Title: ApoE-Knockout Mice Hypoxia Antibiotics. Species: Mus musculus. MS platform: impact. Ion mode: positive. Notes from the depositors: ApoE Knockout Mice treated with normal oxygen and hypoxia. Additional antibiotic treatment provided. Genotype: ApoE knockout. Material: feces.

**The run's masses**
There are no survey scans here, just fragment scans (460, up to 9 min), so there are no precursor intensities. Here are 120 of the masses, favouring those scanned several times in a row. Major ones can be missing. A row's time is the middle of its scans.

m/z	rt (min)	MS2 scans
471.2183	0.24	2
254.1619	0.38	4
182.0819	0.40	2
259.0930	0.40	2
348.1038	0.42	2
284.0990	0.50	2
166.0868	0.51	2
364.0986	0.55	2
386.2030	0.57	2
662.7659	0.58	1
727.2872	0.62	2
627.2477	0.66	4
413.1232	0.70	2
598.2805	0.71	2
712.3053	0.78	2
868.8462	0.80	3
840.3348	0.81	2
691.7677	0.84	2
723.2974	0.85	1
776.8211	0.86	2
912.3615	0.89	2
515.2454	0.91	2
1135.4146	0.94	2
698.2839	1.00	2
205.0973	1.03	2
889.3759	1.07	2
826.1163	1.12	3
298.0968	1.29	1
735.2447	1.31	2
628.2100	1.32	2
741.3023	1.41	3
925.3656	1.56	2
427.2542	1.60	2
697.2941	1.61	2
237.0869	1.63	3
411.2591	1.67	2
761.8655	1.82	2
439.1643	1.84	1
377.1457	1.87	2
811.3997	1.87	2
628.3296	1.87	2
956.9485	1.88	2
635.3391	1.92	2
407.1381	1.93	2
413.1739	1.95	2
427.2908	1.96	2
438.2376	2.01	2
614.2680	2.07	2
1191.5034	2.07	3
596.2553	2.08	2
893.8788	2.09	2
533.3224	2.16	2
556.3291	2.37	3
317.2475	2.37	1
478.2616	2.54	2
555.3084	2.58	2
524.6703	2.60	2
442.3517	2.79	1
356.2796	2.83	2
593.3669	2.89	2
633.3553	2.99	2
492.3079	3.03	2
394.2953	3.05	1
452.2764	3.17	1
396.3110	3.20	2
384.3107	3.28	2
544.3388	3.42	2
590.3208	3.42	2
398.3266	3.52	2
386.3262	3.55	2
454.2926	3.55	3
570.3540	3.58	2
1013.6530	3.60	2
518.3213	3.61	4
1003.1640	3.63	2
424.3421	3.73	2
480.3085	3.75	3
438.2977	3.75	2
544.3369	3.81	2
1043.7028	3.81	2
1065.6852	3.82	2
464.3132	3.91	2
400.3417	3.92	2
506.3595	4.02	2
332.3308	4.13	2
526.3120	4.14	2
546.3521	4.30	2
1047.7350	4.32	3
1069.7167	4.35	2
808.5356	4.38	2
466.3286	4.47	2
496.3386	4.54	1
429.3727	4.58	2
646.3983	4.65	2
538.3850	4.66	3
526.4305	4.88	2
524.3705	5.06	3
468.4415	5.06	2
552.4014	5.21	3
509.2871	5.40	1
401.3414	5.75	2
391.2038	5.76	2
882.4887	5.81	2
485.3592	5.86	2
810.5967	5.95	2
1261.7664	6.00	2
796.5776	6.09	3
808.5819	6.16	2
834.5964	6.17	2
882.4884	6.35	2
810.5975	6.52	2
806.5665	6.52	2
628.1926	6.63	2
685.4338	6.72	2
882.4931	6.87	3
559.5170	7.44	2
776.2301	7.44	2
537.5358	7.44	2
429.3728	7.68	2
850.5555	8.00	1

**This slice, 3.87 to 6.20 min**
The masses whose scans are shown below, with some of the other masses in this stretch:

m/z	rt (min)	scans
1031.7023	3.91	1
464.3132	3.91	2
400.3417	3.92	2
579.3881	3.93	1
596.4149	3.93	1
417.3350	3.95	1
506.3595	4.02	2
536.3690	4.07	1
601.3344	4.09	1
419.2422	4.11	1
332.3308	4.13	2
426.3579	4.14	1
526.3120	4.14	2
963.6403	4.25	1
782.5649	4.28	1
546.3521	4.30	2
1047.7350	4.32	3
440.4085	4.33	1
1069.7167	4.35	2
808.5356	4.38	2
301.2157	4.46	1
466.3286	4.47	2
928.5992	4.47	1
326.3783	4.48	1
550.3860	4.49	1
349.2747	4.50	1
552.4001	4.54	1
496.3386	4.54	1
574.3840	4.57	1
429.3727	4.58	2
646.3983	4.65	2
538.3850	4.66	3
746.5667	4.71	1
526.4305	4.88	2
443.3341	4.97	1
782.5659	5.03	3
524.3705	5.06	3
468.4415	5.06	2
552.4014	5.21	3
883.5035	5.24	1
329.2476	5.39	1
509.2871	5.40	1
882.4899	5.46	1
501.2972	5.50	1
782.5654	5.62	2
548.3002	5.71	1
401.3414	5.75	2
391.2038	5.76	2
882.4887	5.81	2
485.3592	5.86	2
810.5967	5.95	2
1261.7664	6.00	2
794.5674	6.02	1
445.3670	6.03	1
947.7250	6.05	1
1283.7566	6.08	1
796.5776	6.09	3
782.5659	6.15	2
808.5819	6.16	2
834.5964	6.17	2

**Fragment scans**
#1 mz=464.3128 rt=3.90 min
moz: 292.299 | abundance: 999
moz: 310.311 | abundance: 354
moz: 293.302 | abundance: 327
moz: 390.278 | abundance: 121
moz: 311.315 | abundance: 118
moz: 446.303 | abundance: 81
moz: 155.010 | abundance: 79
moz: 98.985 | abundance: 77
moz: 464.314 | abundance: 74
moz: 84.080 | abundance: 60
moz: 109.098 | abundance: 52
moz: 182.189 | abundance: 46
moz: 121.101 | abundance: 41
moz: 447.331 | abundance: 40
Ion C23H47NO6P+, likely [M+H]+ of C23H46NO6P; structure open. Class: Glycerophospholipids.
Assigned peaks: 464.314: precursor; 446.303: C23H45NO5P+; 390.278: C20H41NO4P+; 310.311: C20H40NO+; 292.299: C20H38N+; 155.010: C3H8O5P+; 121.101: C9H13+; 98.985: H4O4P+
Chance of each structure for C23H46NO6P [M+H]+: CCCCCC=CCC=CCCCCCCCCNCCOP(=O)(O)OCC(O)CO (in silico): 0.14; not listed: 0.86

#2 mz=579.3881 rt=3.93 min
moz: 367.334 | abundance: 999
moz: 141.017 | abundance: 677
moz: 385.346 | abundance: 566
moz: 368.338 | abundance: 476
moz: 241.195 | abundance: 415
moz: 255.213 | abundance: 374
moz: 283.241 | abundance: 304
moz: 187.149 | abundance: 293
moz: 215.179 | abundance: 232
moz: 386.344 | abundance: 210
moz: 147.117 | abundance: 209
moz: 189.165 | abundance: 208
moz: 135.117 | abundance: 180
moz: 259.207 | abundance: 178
The ion is C33H55O8+.

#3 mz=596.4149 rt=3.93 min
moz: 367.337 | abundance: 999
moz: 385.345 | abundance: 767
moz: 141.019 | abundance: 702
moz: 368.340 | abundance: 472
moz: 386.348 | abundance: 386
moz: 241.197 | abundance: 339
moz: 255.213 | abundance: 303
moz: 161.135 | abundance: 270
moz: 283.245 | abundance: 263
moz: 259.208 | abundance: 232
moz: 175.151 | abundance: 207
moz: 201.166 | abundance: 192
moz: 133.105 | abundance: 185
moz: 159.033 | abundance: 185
Ion formula probably C33H58NO8+. A better scan would help confirm this.

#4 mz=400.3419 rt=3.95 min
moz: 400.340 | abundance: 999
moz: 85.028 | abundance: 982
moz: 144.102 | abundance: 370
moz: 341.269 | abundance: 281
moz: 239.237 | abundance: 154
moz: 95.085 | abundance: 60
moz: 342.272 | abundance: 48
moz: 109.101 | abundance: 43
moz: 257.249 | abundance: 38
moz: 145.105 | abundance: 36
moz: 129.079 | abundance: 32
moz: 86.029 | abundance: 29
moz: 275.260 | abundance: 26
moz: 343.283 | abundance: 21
CAR 16:0, C23H45NO4, [M+H]+; acylcarnitine by its class-specific fragments.
Assigned peaks: 400.340: precursor; 341.269: C20H37O4+; 239.237: C16H31O+; 144.102: C7H14NO2+; 109.101: C8H13+; 95.085: C7H11+; 85.028: C4H5O2+

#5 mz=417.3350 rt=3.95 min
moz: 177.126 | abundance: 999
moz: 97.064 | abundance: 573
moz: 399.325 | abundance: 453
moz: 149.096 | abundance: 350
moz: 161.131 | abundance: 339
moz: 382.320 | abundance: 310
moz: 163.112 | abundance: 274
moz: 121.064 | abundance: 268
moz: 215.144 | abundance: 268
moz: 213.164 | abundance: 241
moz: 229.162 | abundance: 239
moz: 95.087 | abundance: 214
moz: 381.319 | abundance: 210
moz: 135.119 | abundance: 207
The ion is C27H45O3+. A better scan would help confirm this.
Assigned peaks: 399.325: C27H43O2+; 213.164: C16H21+; 177.126: C12H17O+; 163.112: C11H15O+; 149.096: C10H13O+; 121.064: C8H9O+; 97.064: C6H9O+

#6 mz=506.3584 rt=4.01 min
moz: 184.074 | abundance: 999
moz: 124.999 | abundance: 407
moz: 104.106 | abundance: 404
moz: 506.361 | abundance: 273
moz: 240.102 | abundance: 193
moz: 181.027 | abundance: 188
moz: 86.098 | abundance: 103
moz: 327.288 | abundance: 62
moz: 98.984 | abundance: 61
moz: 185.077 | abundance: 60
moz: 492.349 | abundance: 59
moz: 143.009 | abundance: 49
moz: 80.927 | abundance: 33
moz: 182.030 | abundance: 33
Likely the lipid LPC O-18:2 (C26H52NO6P, [M+H]+). A better scan would help confirm this.
Assigned peaks: 506.361: precursor; 327.288: C20H39O3+; 184.074: C5H15NO4P+; 143.009: C2H8O5P+; 124.999: C2H6O4P+; 104.106: C5H14NO+; 98.984: H4O4P+

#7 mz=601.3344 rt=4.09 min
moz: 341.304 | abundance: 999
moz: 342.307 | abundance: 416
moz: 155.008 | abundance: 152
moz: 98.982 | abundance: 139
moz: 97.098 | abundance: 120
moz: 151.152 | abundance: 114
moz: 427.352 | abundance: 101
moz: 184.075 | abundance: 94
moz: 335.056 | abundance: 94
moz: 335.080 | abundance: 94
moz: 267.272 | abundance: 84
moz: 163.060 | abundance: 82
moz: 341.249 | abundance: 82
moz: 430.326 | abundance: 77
Likely the lipid LPI 18:0 (C27H53O12P, [M+H]+).

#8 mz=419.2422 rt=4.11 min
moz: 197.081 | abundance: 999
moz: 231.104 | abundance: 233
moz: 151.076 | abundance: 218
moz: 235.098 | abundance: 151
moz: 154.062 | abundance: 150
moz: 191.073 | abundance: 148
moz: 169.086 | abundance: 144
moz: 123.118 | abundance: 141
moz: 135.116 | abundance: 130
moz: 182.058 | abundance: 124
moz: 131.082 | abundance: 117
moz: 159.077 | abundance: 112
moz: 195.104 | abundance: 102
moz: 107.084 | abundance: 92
The ion is C24H35O6+. A better scan would help confirm this.
Assigned peaks: 235.098: C13H15O4+; 197.081: C10H13O4+; 182.058: C9H10O4+•; 169.086: C9H13O3+; 154.062: C8H10O3+•; 151.076: C9H11O2+; 135.116: C10H15+

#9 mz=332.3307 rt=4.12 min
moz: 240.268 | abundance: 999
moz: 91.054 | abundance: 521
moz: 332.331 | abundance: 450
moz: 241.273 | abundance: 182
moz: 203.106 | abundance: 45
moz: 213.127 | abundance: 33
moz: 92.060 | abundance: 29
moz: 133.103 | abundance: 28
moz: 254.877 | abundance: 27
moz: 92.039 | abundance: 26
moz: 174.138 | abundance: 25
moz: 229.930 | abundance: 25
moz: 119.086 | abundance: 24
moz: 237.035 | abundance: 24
The ion is C23H42N+. A better scan would help confirm this.
Assigned peaks: 332.331: precursor; 240.268: C16H34N+; 91.054: C7H7+

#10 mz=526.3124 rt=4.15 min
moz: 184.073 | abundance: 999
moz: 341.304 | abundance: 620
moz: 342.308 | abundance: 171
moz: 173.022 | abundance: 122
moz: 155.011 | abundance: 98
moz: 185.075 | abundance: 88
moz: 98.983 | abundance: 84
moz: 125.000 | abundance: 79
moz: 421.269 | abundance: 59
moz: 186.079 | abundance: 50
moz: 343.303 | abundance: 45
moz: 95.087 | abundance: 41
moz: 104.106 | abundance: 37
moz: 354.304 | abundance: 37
A weak lead: LPS 18:0, C24H48NO9P, [M+H]+.
Assigned peaks: 421.269: C21H42O6P+; 341.304: C21H41O3+; 184.073: C5H15NO4P+; 173.022: C3H10O6P+; 125.000: C2H6O4P+; 98.983: H4O4P+

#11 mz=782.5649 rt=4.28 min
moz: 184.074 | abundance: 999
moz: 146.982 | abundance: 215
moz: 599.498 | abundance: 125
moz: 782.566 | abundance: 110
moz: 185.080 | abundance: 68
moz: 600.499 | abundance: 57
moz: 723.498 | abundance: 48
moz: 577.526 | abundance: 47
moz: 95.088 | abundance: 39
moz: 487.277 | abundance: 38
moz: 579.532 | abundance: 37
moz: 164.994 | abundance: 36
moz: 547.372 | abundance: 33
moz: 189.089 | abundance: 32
Ion formula probably C42H82NNaO8P+. Class: Glycerophospholipids.
Assigned peaks: 782.566: precursor; 146.982: C2H5NaO4P+

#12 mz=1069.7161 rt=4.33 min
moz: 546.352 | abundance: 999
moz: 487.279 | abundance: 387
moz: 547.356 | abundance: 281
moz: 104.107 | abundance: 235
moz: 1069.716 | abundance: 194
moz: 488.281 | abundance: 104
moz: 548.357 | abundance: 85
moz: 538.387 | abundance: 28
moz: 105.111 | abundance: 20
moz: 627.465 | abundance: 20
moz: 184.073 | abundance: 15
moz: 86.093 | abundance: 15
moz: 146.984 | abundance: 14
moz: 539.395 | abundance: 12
The ion is C52H108N2NaO14P2+. Much of the strong signal is not assigned to this ion.

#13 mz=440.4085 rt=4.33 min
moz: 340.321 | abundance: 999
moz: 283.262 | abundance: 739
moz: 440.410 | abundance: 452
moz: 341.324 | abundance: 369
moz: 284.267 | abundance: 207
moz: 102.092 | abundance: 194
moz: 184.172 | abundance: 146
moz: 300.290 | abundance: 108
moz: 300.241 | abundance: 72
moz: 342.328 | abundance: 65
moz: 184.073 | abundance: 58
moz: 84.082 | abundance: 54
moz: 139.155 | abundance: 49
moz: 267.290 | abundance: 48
Ion formula probably C27H54NO3+. A better scan would help confirm this.
Assigned peaks: 440.410: precursor; 340.321: C21H42NO2+; 300.290: C18H38NO2+; 283.262: C18H35O2+

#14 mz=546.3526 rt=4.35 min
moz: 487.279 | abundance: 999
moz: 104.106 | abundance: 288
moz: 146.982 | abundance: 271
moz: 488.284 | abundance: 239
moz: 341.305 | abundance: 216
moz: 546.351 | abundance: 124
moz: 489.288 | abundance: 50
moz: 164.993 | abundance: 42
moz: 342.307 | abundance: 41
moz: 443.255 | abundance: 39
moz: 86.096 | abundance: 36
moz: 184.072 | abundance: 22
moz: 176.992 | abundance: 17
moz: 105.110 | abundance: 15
LPC 18:0, C26H54NO7P, [M+Na]+ (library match).
Assigned peaks: 546.351: precursor; 487.279: C23H45NaO7P+; 341.305: C21H41O3+; 146.982: C2H5NaO4P+; 104.106: C5H14NO+; 86.096: C5H12N+

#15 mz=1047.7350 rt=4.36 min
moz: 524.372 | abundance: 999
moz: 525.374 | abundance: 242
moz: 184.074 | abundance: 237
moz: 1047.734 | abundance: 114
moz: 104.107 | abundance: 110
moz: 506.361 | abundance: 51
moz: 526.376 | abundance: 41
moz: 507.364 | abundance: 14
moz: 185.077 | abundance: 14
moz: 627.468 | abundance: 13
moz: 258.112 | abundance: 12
Elutes with scan 14, and the two masses fit one molecule, C26H54NO7P, as [M+Na]+ there and [2M+H]+ here. So this ion is probably C52H109N2O14P2+.

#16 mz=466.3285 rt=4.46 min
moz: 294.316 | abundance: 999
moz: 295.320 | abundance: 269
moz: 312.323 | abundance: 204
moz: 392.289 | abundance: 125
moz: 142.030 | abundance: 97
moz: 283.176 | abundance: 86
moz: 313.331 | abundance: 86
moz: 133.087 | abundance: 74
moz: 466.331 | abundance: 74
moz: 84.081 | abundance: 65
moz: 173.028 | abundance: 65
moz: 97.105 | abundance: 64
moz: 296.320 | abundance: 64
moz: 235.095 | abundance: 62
Likely the lipid LPE O-18:1 (C23H48NO6P, [M+H]+). A better scan would help confirm this.
Assigned peaks: 466.331: precursor; 294.316: C20H40N+; 84.081: C5H10N+

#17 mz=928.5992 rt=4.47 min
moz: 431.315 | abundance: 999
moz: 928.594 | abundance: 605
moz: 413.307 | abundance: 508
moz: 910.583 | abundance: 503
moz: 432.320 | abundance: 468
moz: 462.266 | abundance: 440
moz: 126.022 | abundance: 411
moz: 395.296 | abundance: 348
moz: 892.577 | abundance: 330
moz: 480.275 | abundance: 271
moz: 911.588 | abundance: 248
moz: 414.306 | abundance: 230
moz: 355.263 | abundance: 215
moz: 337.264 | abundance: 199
Losses from the precursor: 2 H2O to 892.577. No confident formula. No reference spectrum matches.

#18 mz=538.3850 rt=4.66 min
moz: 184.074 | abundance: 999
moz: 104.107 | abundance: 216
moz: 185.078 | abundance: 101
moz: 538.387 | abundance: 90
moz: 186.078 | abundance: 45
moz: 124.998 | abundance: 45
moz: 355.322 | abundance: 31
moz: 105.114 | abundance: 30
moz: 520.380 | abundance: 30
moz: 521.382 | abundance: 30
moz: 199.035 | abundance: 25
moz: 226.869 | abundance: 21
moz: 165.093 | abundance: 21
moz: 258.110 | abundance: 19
Lipid: LPC 19:0 (C27H56NO7P, [M+H]+).
Assigned peaks: 538.387: precursor; 184.074: C5H15NO4P+; 104.107: C5H14NO+

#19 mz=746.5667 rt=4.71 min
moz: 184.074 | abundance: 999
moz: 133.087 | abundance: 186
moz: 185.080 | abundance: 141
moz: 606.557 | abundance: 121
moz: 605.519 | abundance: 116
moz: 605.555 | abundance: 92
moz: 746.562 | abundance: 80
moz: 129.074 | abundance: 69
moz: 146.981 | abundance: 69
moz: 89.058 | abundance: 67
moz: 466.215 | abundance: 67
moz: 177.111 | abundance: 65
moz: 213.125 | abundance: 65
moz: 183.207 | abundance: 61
The ion is C41H81NO8P+.
Assigned peaks: 746.562: precursor; 606.557: C35H77NO4P+; 213.125: C8H22O4P+; 184.074: C5H15NO4P+

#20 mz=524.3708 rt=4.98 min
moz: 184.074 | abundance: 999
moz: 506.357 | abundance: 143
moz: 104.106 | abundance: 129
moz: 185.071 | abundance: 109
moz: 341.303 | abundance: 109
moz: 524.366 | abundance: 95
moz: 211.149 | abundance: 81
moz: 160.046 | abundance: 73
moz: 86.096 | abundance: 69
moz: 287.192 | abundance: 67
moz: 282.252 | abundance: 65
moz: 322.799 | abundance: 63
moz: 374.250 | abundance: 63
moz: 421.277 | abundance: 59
Level 3: LPC 18:0 | C26H54NO7P | [M+H]+. The spectrum gives chain length, not branching or attachment site.
Assigned peaks: 524.366: precursor; 341.303: C21H41O3+; 184.074: C5H15NO4P+; 86.096: C5H12N+

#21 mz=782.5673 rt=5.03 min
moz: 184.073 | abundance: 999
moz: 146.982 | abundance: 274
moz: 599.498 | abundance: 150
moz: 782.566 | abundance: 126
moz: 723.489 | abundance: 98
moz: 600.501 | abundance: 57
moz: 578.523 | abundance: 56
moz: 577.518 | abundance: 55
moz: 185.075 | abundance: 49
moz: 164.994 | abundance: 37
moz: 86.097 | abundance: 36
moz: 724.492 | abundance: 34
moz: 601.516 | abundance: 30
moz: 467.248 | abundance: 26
The ion is C42H82NNaO8P+. Class: Glycerophospholipids.
Assigned peaks: 782.566: precursor; 599.498: C37H68NaO4+; 146.982: C2H5NaO4P+

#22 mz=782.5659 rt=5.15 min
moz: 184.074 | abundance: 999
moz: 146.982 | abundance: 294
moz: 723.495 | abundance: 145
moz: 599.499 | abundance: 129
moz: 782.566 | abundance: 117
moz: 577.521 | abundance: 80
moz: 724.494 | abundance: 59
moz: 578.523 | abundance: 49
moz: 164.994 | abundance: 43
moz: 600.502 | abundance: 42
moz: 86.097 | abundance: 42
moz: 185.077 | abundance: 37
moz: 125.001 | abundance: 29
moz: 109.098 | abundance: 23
The ion is C42H82NNaO8P+. Class: Glycerophospholipids.
Assigned peaks: 782.566: precursor; 723.495: C39H73NaO8P+; 599.499: C37H68NaO4+; 577.521: C37H69O4+; 146.982: C2H5NaO4P+; 86.097: C5H12N+

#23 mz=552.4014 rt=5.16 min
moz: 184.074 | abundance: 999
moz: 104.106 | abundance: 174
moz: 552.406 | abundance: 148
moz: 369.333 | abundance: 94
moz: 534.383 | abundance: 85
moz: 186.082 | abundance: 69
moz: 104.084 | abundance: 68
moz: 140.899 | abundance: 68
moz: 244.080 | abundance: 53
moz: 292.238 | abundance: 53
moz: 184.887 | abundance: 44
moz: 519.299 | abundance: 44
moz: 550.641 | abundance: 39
Level 3: LPC 20:0 | C28H58NO7P | [M+H]+.
Assigned peaks: 552.406: precursor; 184.074: C5H15NO4P+; 104.106: C5H14NO+

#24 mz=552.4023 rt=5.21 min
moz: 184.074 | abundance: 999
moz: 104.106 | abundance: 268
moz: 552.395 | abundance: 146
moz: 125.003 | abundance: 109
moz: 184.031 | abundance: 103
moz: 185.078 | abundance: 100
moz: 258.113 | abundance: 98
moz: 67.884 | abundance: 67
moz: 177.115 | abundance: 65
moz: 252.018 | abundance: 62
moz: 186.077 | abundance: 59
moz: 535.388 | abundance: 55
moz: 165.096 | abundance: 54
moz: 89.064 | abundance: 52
LPC 20:0, C28H58NO7P, [M+H]+; lysophosphatidylcholine by its class-specific fragments. The spectrum gives chain length, not branching or attachment site.
Assigned peaks: 184.074: C5H15NO4P+; 104.106: C5H14NO+

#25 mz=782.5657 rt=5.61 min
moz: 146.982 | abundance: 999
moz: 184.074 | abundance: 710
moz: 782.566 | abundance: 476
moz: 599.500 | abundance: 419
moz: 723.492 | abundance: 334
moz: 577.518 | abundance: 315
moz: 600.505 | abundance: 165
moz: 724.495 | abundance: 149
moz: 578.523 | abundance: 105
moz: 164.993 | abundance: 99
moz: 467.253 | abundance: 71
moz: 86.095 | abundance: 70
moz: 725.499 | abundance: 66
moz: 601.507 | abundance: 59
Ion C42H82NNaO8P+, likely [M+Na]+ of C42H82NO8P; structure open. Class: Glycerophospholipids.
Assigned peaks: 782.566: precursor; 723.492: C39H73NaO8P+; 599.500: C37H68NaO4+; 467.253: C23H41NaO6P+; 146.982: C2H5NaO4P+

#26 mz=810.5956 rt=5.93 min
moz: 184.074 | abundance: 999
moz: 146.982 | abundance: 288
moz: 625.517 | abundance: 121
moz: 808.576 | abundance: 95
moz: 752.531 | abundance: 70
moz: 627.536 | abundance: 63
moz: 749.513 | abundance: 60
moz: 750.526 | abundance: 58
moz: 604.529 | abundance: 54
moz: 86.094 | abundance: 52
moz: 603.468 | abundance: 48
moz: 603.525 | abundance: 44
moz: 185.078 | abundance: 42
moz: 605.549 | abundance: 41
Ion C46H85NO8P+, likely [M+H]+ of C46H84NO8P; structure open. Class: Glycerophospholipids.
Assigned peaks: 627.536: C41H71O4+; 605.549: C39H73O4+; 604.529: C38H70NO4+; 184.074: C5H15NO4P+

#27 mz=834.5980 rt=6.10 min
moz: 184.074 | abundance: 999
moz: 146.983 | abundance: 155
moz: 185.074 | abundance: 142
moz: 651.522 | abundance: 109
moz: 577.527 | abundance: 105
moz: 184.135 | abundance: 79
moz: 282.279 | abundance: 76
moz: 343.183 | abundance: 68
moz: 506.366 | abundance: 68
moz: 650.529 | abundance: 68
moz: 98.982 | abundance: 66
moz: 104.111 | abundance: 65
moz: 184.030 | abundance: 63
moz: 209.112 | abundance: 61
Ion C48H85NO8P+, likely [M+H]+ of C48H84NO8P; structure open. Class: Glycerophospholipids.
Assigned peaks: 282.279: C18H36NO+; 184.074: C5H15NO4P+

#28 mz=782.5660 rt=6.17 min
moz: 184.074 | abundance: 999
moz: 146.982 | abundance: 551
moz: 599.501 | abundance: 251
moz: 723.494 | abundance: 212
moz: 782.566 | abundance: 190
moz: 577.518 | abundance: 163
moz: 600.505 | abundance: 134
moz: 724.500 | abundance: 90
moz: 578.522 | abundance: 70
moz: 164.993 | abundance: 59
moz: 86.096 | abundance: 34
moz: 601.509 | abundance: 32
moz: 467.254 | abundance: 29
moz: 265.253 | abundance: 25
The ion is C42H82NNaO8P+. Class: Glycerophospholipids.
Assigned peaks: 782.566: precursor; 723.494: C39H73NaO8P+; 146.982: C2H5NaO4P+

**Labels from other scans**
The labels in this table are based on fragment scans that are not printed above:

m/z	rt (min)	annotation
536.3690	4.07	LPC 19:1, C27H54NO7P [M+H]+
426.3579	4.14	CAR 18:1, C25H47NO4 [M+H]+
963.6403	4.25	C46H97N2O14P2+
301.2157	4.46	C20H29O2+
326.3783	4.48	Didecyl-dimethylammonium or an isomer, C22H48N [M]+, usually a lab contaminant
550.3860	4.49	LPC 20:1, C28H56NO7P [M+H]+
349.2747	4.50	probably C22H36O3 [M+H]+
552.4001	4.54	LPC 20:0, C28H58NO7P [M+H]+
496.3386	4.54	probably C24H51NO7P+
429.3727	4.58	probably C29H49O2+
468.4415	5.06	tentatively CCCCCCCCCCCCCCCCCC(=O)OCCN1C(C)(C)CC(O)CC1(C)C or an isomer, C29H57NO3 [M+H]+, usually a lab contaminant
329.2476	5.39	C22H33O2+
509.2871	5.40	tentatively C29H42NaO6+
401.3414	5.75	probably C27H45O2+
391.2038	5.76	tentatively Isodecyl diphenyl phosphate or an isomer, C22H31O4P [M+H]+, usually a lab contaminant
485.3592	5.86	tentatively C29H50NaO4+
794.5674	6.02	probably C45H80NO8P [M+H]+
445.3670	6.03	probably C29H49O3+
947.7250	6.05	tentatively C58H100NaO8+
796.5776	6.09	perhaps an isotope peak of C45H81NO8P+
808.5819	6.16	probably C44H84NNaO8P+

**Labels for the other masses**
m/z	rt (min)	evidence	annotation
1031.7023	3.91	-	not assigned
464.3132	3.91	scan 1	probably C23H46NO6P [M+H]+
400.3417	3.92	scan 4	CAR 16:0, C23H45NO4 [M+H]+
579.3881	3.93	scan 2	probably C33H55O8+
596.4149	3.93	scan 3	tentatively C33H58NO8+
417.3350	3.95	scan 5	probably C27H45O3+
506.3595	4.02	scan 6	likely LPC O-18:2, C26H52NO6P [M+H]+
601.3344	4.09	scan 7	likely LPI 18:0, C27H53O12P [M+H]+
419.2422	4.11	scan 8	probably C24H35O6+
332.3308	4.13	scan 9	probably C23H42N+
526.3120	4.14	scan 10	tentatively LPS 18:0, C24H48NO9P [M+H]+
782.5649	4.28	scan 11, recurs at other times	tentatively C42H82NNaO8P+ (perhaps background, or a peak's tail)
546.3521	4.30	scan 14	putatively LPC 18:0, C26H54NO7P [M+Na]+
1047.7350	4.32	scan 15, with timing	probably [2M+H]+ of the molecule that gives 546.3521 (putatively LPC 18:0)
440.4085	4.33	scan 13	tentatively C27H54NO3+
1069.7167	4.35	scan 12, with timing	probably [2M+Na]+ of the molecule that gives 546.3521 (putatively LPC 18:0)
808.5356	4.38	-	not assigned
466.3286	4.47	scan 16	likely LPE O-18:1, C23H48NO6P [M+H]+
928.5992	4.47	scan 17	not assigned
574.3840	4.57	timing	probably [M+Na]+ of the molecule that gives 552.4001 (LPC 20:0)
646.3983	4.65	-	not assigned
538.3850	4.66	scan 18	LPC 19:0, C27H56NO7P [M+H]+
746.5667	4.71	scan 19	C41H81NO8P+
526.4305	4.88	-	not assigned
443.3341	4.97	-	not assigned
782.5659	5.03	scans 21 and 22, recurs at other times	C42H82NNaO8P+ (perhaps background, or a peak's tail)
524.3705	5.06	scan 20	LPC 18:0, C26H54NO7P [M+H]+
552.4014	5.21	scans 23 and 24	LPC 20:0, C28H58NO7P [M+H]+
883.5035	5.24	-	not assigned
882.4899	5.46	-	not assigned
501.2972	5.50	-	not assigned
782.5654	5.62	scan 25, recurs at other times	probably C42H82NO8P [M+Na]+ (perhaps background, or a peak's tail)
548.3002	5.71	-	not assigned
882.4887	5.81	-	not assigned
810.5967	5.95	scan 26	probably C46H84NO8P [M+H]+
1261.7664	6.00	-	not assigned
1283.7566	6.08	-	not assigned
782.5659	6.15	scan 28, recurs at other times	C42H82NNaO8P+ (perhaps background, or a peak's tail)
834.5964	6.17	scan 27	probably C48H84NO8P [M+H]+

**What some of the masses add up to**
- At 4.30 min, 3 masses probably come from one molecule, putatively LPC 18:0 (C26H54NO7P): 546.3521 [M+Na]+, 1047.7350 [2M+H]+ and 1069.7167 [2M+Na]+.
- At 4.54 min, 2 masses probably come from one molecule, LPC 20:0 (C28H58NO7P): 552.4001 [M+H]+ and 574.3840 [M+Na]+.